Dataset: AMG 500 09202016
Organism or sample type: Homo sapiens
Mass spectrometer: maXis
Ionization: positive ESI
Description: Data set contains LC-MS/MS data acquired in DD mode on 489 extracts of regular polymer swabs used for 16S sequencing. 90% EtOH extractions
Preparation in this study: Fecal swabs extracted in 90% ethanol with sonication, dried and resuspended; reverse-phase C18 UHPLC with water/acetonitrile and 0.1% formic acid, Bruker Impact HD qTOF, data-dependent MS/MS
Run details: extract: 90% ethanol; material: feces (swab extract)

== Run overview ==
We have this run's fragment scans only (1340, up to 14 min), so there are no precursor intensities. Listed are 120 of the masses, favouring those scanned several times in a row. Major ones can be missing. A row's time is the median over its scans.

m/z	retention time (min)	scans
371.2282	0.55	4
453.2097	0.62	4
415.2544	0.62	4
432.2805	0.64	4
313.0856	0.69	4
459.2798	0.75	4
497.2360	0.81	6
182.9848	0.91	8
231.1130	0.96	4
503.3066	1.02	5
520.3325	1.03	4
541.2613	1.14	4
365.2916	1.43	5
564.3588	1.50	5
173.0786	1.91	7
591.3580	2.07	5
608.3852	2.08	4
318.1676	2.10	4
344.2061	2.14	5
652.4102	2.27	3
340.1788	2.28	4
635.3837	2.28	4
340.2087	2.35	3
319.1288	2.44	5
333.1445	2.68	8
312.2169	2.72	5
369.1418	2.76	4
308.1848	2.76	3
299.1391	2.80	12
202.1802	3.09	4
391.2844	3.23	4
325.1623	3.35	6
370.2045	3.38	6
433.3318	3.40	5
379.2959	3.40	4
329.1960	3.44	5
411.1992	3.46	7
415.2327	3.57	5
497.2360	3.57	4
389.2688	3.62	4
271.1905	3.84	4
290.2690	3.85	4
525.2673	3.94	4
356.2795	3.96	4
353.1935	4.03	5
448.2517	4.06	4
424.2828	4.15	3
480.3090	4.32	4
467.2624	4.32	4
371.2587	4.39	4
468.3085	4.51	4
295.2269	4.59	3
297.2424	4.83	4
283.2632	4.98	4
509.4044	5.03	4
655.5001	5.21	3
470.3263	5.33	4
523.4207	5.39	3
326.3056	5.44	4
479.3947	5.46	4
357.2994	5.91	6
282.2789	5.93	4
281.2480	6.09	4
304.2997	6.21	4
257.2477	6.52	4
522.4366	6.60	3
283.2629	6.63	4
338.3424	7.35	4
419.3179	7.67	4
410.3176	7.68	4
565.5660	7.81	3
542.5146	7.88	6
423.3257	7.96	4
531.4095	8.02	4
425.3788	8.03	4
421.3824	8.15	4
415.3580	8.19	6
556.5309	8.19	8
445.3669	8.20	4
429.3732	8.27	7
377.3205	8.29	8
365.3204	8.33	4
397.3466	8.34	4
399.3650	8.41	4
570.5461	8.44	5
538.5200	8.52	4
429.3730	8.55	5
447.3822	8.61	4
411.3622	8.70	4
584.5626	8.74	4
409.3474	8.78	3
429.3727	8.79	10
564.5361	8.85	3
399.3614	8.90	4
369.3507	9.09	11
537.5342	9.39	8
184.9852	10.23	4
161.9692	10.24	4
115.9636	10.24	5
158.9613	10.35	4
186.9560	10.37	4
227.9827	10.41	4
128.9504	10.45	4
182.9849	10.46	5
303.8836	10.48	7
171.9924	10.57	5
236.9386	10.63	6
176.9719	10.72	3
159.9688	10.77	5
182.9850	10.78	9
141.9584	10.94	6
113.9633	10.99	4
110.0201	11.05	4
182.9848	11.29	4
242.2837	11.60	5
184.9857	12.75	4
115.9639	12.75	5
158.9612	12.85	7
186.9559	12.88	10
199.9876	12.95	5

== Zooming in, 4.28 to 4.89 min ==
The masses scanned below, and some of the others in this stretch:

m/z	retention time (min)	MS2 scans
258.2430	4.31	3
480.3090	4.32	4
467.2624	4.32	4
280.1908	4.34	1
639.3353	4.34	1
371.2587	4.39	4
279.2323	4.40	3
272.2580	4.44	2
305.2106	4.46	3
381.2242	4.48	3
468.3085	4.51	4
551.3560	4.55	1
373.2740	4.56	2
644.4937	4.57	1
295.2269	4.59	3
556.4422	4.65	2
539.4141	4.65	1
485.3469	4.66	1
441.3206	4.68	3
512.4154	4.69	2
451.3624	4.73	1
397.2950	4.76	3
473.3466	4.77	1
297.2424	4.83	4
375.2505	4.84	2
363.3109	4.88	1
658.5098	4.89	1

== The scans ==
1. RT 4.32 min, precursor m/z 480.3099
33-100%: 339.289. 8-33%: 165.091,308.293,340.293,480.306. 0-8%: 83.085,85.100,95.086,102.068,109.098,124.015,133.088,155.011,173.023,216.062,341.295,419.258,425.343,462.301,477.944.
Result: lysophosphatidylethanolamine; LPE 18:1; C23H46NO7P; [M+H]+. The chain is known only by its carbons and double bonds.
Peaks:
  m/z 95.086 C7H11+
  m/z 165.091 C10H13O2+
  m/z 308.293 C20H38NO+
  m/z 339.289 C21H39O3+
  m/z 480.306 C23H47NO7P+ (precursor)

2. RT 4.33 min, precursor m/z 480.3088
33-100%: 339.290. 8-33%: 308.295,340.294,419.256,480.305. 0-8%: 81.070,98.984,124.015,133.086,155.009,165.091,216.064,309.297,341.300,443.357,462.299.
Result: [M+H]+ of LPE 18:1, C23H46NO7P (rule-based lipid annotation).
Peaks:
  m/z 308.295 C20H38NO+
  m/z 339.290 C21H39O3+
  m/z 419.256 C21H40O6P+ (loss of C2H7NO)
  m/z 480.305 C23H47NO7P+ (precursor)

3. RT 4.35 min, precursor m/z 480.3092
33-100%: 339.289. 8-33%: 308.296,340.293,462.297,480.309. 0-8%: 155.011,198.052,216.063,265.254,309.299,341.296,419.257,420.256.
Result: lysophosphatidylethanolamine; LPE 18:1; C23H46NO7P; [M+H]+.
Peaks:
  m/z 216.063 C5H15NO6P+
  m/z 339.289 C21H39O3+
  m/z 419.257 C21H40O6P+ (loss of C2H7NO)
  m/z 462.297 C23H45NO6P+ (loss of H2O)
  m/z 480.309 C23H47NO7P+ (precursor)

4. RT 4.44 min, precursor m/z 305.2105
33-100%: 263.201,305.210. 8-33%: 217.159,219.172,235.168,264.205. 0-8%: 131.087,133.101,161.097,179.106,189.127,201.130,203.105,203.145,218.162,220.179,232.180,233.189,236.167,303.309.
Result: Ion formula C19H29O3+; adduct and structure open.
Peaks:
  m/z 179.106 C11H15O2+
  m/z 217.159 C15H21O+ (loss of C4H8O2)
  m/z 233.189 C16H25O+ (loss of C3H4O2)
  m/z 235.168 C15H23O2+ (loss of C4H6O)
  m/z 263.201 C17H27O2+ (loss of C2H2O)
  m/z 305.210 C19H29O3+ (precursor)

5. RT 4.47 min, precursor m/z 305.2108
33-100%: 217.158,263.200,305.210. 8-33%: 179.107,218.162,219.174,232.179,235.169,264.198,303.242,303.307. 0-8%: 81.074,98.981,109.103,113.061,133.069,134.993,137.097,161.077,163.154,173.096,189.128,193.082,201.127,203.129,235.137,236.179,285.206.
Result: Ion formula C19H29O3+; adduct and structure open.
Peaks:
  m/z 173.096 C12H13O+
  m/z 179.107 C11H15O2+
  m/z 201.127 C14H17O+
  m/z 217.158 C15H21O+ (loss of C4H8O2)
  m/z 219.174 C15H23O+ (loss of C4H6O2)
  m/z 235.169 C15H23O2+ (loss of C4H6O)
  m/z 263.200 C17H27O2+ (loss of C2H2O)
  m/z 305.210 C19H29O3+ (precursor)

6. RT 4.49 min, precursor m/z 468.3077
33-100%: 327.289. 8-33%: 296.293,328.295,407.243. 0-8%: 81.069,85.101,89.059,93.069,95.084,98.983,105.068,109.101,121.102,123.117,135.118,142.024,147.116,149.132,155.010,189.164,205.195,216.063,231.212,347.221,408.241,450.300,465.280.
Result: LPE 17:0, C22H46NO7P, [M+H]+; lysophosphatidylethanolamine by its class-specific fragments.
Peaks:
  m/z 93.069 C7H9+
  m/z 95.084 C7H11+
  m/z 109.101 C8H13+
  m/z 205.195 C15H25+
  m/z 296.293 C19H38NO+
  m/z 327.289 C20H39O3+

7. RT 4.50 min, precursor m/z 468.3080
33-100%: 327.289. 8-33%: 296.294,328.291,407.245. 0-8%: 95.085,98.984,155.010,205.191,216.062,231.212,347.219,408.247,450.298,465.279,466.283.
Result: Level 3: LPE 17:0 | C22H46NO7P | [M+H]+.
Peaks:
  m/z 216.062 C5H15NO6P+
  m/z 296.294 C19H38NO+
  m/z 327.289 C20H39O3+
  m/z 450.298 C22H45NO6P+ (loss of H2O)

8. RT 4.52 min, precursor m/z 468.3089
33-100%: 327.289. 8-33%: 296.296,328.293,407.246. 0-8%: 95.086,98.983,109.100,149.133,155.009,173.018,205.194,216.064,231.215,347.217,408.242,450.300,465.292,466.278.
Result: [M+H]+ of LPE 17:0, C22H46NO7P (rule-based lipid annotation).
Peaks:
  m/z 296.296 C19H38NO+
  m/z 327.289 C20H39O3+

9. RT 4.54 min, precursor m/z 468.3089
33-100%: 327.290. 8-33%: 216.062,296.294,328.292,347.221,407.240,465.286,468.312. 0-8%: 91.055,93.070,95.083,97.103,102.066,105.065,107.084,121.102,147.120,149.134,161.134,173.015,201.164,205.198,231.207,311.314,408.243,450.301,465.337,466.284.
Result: LPE 17:0, C22H46NO7P, [M+H]+; lysophosphatidylethanolamine by its class-specific fragments.
Peaks:
  m/z 93.070 C7H9+
  m/z 216.062 C5H15NO6P+
  m/z 296.294 C19H38NO+
  m/z 327.290 C20H39O3+
  m/z 468.312 C22H47NO7P+ (precursor)

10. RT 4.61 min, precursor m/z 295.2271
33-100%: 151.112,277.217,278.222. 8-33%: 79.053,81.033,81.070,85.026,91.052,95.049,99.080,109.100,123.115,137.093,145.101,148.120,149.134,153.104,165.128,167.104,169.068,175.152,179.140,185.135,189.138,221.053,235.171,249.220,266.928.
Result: Ion formula C18H31O3+; adduct and structure open.
Peaks:
  m/z 79.053 C6H7+
  m/z 81.033 C5H5O+
  m/z 81.070 C6H9+
  m/z 95.049 C6H7O+
  m/z 99.080 C6H11O+
  m/z 145.101 C11H13+
  m/z 151.112 C10H15O+
  m/z 165.128 C11H17O+
  m/z 249.220 C17H29O+ (loss of CH2O2)
  m/z 277.217 C18H29O2+ (loss of H2O)

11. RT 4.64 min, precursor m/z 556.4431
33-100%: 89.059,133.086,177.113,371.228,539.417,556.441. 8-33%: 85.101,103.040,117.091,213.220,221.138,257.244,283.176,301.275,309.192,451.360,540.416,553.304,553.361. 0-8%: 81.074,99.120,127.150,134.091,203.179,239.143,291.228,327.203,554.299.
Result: Ion formula C28H62NO9+; adduct and structure open.
Peaks:
  m/z 85.101 C6H13+
  m/z 89.059 C4H9O2+
  m/z 117.091 C6H13O2+
  m/z 133.086 C6H13O3+
  m/z 177.113 C11H15NO+•
  m/z 203.179 C15H23+
  m/z 213.220 C14H29O+
  m/z 221.138 C10H21O5+
  m/z 239.143 C17H19O+
  m/z 283.176 C12H27O7+
  m/z 301.275 C21H35N+•
  m/z 371.228 C16H35O9+
  m/z 451.360 C24H51O7+
  m/z 556.441 C28H62NO9+ (precursor)

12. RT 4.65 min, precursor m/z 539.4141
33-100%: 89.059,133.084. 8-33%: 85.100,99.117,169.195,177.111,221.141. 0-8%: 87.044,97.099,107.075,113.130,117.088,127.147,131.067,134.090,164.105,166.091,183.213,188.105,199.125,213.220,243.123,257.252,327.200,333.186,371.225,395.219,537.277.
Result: Likely Octaethylene glycol monododecyl ether, CCCCCCCCCCCCOCCOCCOCCOCCOCCOCCOCCOCCO or a close isomer (C28H58O9, [M+H]+). This scan alone may not settle the call.
Peaks:
  m/z 85.100 C6H13+
  m/z 87.044 C4H7O2+
  m/z 89.059 C4H9O2+
  m/z 99.117 C7H15+
  m/z 169.195 C12H25+

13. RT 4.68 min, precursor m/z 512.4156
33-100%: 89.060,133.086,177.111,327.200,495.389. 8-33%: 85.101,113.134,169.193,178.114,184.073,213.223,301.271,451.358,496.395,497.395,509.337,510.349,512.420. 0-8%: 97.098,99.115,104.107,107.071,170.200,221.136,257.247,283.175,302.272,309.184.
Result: Tentatively Dodecylheptaglycol, CCCCCCCCCCCCOCCOCCOCCOCCOCCOCCOCCO or a related isomer (C26H54O8, [M+NH4]+). Likely class: Organooxygen compounds.
Peaks:
  m/z 85.101 C6H13+
  m/z 89.060 C4H9O2+
  m/z 133.086 C6H13O3+
  m/z 177.111 C8H17O4+
  m/z 257.247 C16H33O2+
  m/z 283.175 C12H27O7+
  m/z 327.200 C14H31O8+
  m/z 495.389 C26H55O8+ (loss of NH3)
  m/z 512.420 C26H58NO8+ (precursor)

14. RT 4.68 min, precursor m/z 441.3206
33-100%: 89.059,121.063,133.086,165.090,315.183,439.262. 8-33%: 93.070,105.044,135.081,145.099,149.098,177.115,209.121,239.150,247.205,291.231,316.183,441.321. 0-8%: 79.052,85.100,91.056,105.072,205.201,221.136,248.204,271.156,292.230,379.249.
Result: Likely formula C25H44O6 ([M+H]+, ion C25H45O6+). This scan alone may not settle the call.
Structure candidates for C25H44O6 [M+H]+, most likely first:
  0.24 CCCCCCCCCc1ccc(OCCOCCOCCOCCOCCO)cc1
  0.03 CC(C)CCCCCCc1ccc(OCCOCCOCCOCCOCCO)cc1
  0.03 CCCCCCCCCc1ccccc1OCCOCCOCCOCCOCCO
  0.70 something else
Peaks:
  m/z 85.100 C6H13+
  m/z 93.070 C7H9+
  m/z 135.081 C9H11O+
  m/z 165.090 C10H13O2+
  m/z 247.205 C17H27O+
  m/z 291.231 C19H31O2+
  m/z 379.249 C22H35O5+
  m/z 441.321 C25H45O6+ (precursor)

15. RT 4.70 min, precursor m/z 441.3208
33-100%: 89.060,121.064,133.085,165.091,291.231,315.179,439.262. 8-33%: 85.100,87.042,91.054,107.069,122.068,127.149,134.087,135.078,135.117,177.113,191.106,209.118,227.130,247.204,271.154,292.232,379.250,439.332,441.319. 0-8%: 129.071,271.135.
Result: Likely formula C25H44O6 ([M+H]+, ion C25H45O6+).
Structure candidates for C25H44O6 [M+H]+, most likely first:
  0.23 CCCCCCC(C)(C)c1ccc(OCCOCCOCCOCCOCCO)cc1
  0.22 CCCCCCCCCc1ccc(OCCOCCOCCOCCOCCO)cc1
  0.55 something else
Peaks:
  m/z 91.054 C7H7+
  m/z 107.069 C4H11O3+
  m/z 121.064 C8H9O+
  m/z 135.117 C10H15+
  m/z 165.091 C10H13O2+
  m/z 191.106 C12H15O2+
  m/z 209.118 C12H17O3+
  m/z 247.204 C17H27O+
  m/z 271.154 C14H23O5+
  m/z 291.231 C19H31O2+
  m/z 315.179 C16H27O6+
  m/z 441.319 C25H45O6+ (precursor)

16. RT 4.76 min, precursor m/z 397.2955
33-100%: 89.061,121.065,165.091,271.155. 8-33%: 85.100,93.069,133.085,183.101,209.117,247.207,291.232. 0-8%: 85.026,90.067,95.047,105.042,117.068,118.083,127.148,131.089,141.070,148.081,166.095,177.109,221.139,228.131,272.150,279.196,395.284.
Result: Ion formula probably C23H41O5+. This scan alone may not settle the call.

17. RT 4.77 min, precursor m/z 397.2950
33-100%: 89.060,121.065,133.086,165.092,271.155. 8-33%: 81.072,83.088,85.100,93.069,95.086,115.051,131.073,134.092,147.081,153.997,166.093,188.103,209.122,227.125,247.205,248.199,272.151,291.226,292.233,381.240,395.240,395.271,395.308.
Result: Ion formula probably C23H41O5+. This scan alone may not settle the call.
Peaks:
  m/z 85.100 C6H13+
  m/z 93.069 C7H9+
  m/z 95.086 C7H11+
  m/z 121.065 C8H9O+
  m/z 147.081 C10H11O+
  m/z 247.205 C17H27O+
  m/z 271.155 C14H23O5+

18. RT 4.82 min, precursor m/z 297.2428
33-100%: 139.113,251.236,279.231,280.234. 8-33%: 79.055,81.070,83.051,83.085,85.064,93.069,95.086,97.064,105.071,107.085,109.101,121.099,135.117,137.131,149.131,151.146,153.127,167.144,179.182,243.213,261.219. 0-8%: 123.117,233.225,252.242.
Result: Likely formula C18H32O3 ([M+H]+, ion C18H33O3+).
Peaks:
  m/z 81.070 C6H9+
  m/z 83.085 C6H11+
  m/z 85.064 C5H9O+
  m/z 93.069 C7H9+
  m/z 95.086 C7H11+
  m/z 97.064 C6H9O+
  m/z 107.085 C8H11+
  m/z 109.101 C8H13+
  m/z 123.117 C9H15+
  m/z 135.117 C10H15+
  m/z 137.131 C10H17+
  m/z 149.131 C11H17+
  m/z 153.127 C10H17O+
  m/z 233.225 C17H29+ (loss of CH2O2 + H2O)
  m/z 251.236 C17H31O+ (loss of CH2O2)
  m/z 279.231 C18H31O2+ (loss of H2O)

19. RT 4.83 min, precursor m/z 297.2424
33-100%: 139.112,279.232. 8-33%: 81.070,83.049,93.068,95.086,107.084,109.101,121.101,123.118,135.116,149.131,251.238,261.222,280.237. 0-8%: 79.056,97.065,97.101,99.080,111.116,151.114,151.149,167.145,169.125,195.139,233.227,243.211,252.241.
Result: Likely formula C18H32O3 ([M+H]+, ion C18H33O3+).
Peaks:
  m/z 81.070 C6H9+
  m/z 83.049 C5H7O+
  m/z 95.086 C7H11+
  m/z 97.065 C6H9O+
  m/z 97.101 C7H13+
  m/z 99.080 C6H11O+
  m/z 109.101 C8H13+
  m/z 111.116 C8H15+
  m/z 121.101 C9H13+
  m/z 135.116 C10H15+
  m/z 139.112 C9H15O+
  m/z 149.131 C11H17+
  m/z 151.149 C11H19+
  m/z 233.227 C17H29+ (loss of CH2O2 + H2O)
  m/z 243.211 C18H27+ (loss of 3 H2O)
  m/z 261.222 C18H29O+ (loss of 2 H2O)
  m/z 279.232 C18H31O2+ (loss of H2O)

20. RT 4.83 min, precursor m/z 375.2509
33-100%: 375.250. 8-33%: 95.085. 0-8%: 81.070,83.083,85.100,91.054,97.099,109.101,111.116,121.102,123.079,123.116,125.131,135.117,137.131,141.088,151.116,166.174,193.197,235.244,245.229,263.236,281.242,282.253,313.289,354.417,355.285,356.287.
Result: Ion formula probably C23H35O4+. This scan alone may not settle the call.

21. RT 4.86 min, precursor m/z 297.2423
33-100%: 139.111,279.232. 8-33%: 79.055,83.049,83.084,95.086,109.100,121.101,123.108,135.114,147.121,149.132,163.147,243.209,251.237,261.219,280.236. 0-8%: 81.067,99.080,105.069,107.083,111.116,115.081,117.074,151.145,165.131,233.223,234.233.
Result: Likely formula C18H32O3 ([M+H]+, ion C18H33O3+).
Peaks:
  m/z 79.055 C6H7+
  m/z 83.049 C5H7O+
  m/z 95.086 C7H11+
  m/z 99.080 C6H11O+
  m/z 105.069 C8H9+
  m/z 109.100 C8H13+
  m/z 111.116 C8H15+
  m/z 121.101 C9H13+
  m/z 139.111 C9H15O+
  m/z 149.132 C11H17+
  m/z 163.147 C12H19+
  m/z 251.237 C17H31O+ (loss of CH2O2)
  m/z 279.232 C18H31O2+ (loss of H2O)

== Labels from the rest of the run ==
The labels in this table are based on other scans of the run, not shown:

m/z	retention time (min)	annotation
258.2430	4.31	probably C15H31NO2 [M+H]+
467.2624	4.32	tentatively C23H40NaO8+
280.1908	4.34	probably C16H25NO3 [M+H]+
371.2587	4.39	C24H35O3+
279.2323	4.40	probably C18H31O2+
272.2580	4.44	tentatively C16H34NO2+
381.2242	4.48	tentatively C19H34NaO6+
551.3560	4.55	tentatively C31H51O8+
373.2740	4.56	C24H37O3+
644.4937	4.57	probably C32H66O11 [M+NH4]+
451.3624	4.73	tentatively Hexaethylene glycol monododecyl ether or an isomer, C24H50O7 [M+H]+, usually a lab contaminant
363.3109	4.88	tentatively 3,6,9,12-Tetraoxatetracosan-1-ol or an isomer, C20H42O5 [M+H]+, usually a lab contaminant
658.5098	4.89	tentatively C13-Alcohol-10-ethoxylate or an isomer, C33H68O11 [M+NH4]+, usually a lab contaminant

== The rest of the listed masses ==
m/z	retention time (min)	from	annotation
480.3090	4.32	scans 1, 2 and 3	LPE 18:1, C23H46NO7P [M+H]+
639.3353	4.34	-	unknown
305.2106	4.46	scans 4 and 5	C19H29O3+
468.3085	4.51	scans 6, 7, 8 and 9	LPE 17:0, C22H46NO7P [M+H]+
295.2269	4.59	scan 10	C18H31O3+
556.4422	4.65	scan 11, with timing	probably [M+NH4]+ of the molecule that gives 539.4141 (likely Octaethylene glycol monododecyl ether or an isomer), usually a lab contaminant
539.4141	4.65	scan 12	likely Octaethylene glycol monododecyl ether or an isomer, C28H58O9 [M+H]+, usually a lab contaminant
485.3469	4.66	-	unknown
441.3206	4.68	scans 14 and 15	probably C25H44O6 [M+H]+
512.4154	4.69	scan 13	tentatively Dodecylheptaglycol or an isomer, C26H54O8 [M+NH4]+, usually a lab contaminant
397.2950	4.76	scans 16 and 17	tentatively C23H41O5+
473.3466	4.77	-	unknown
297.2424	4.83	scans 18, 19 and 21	probably C18H32O3 [M+H]+
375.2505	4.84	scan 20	tentatively C23H35O4+

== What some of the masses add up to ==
- At 4.65 min, 2 masses probably come from one molecule, likely Octaethylene glycol monododecyl ether or an isomer (C28H58O9), usually a lab contaminant: 539.4141 [M+H]+ and 556.4422 [M+NH4]+.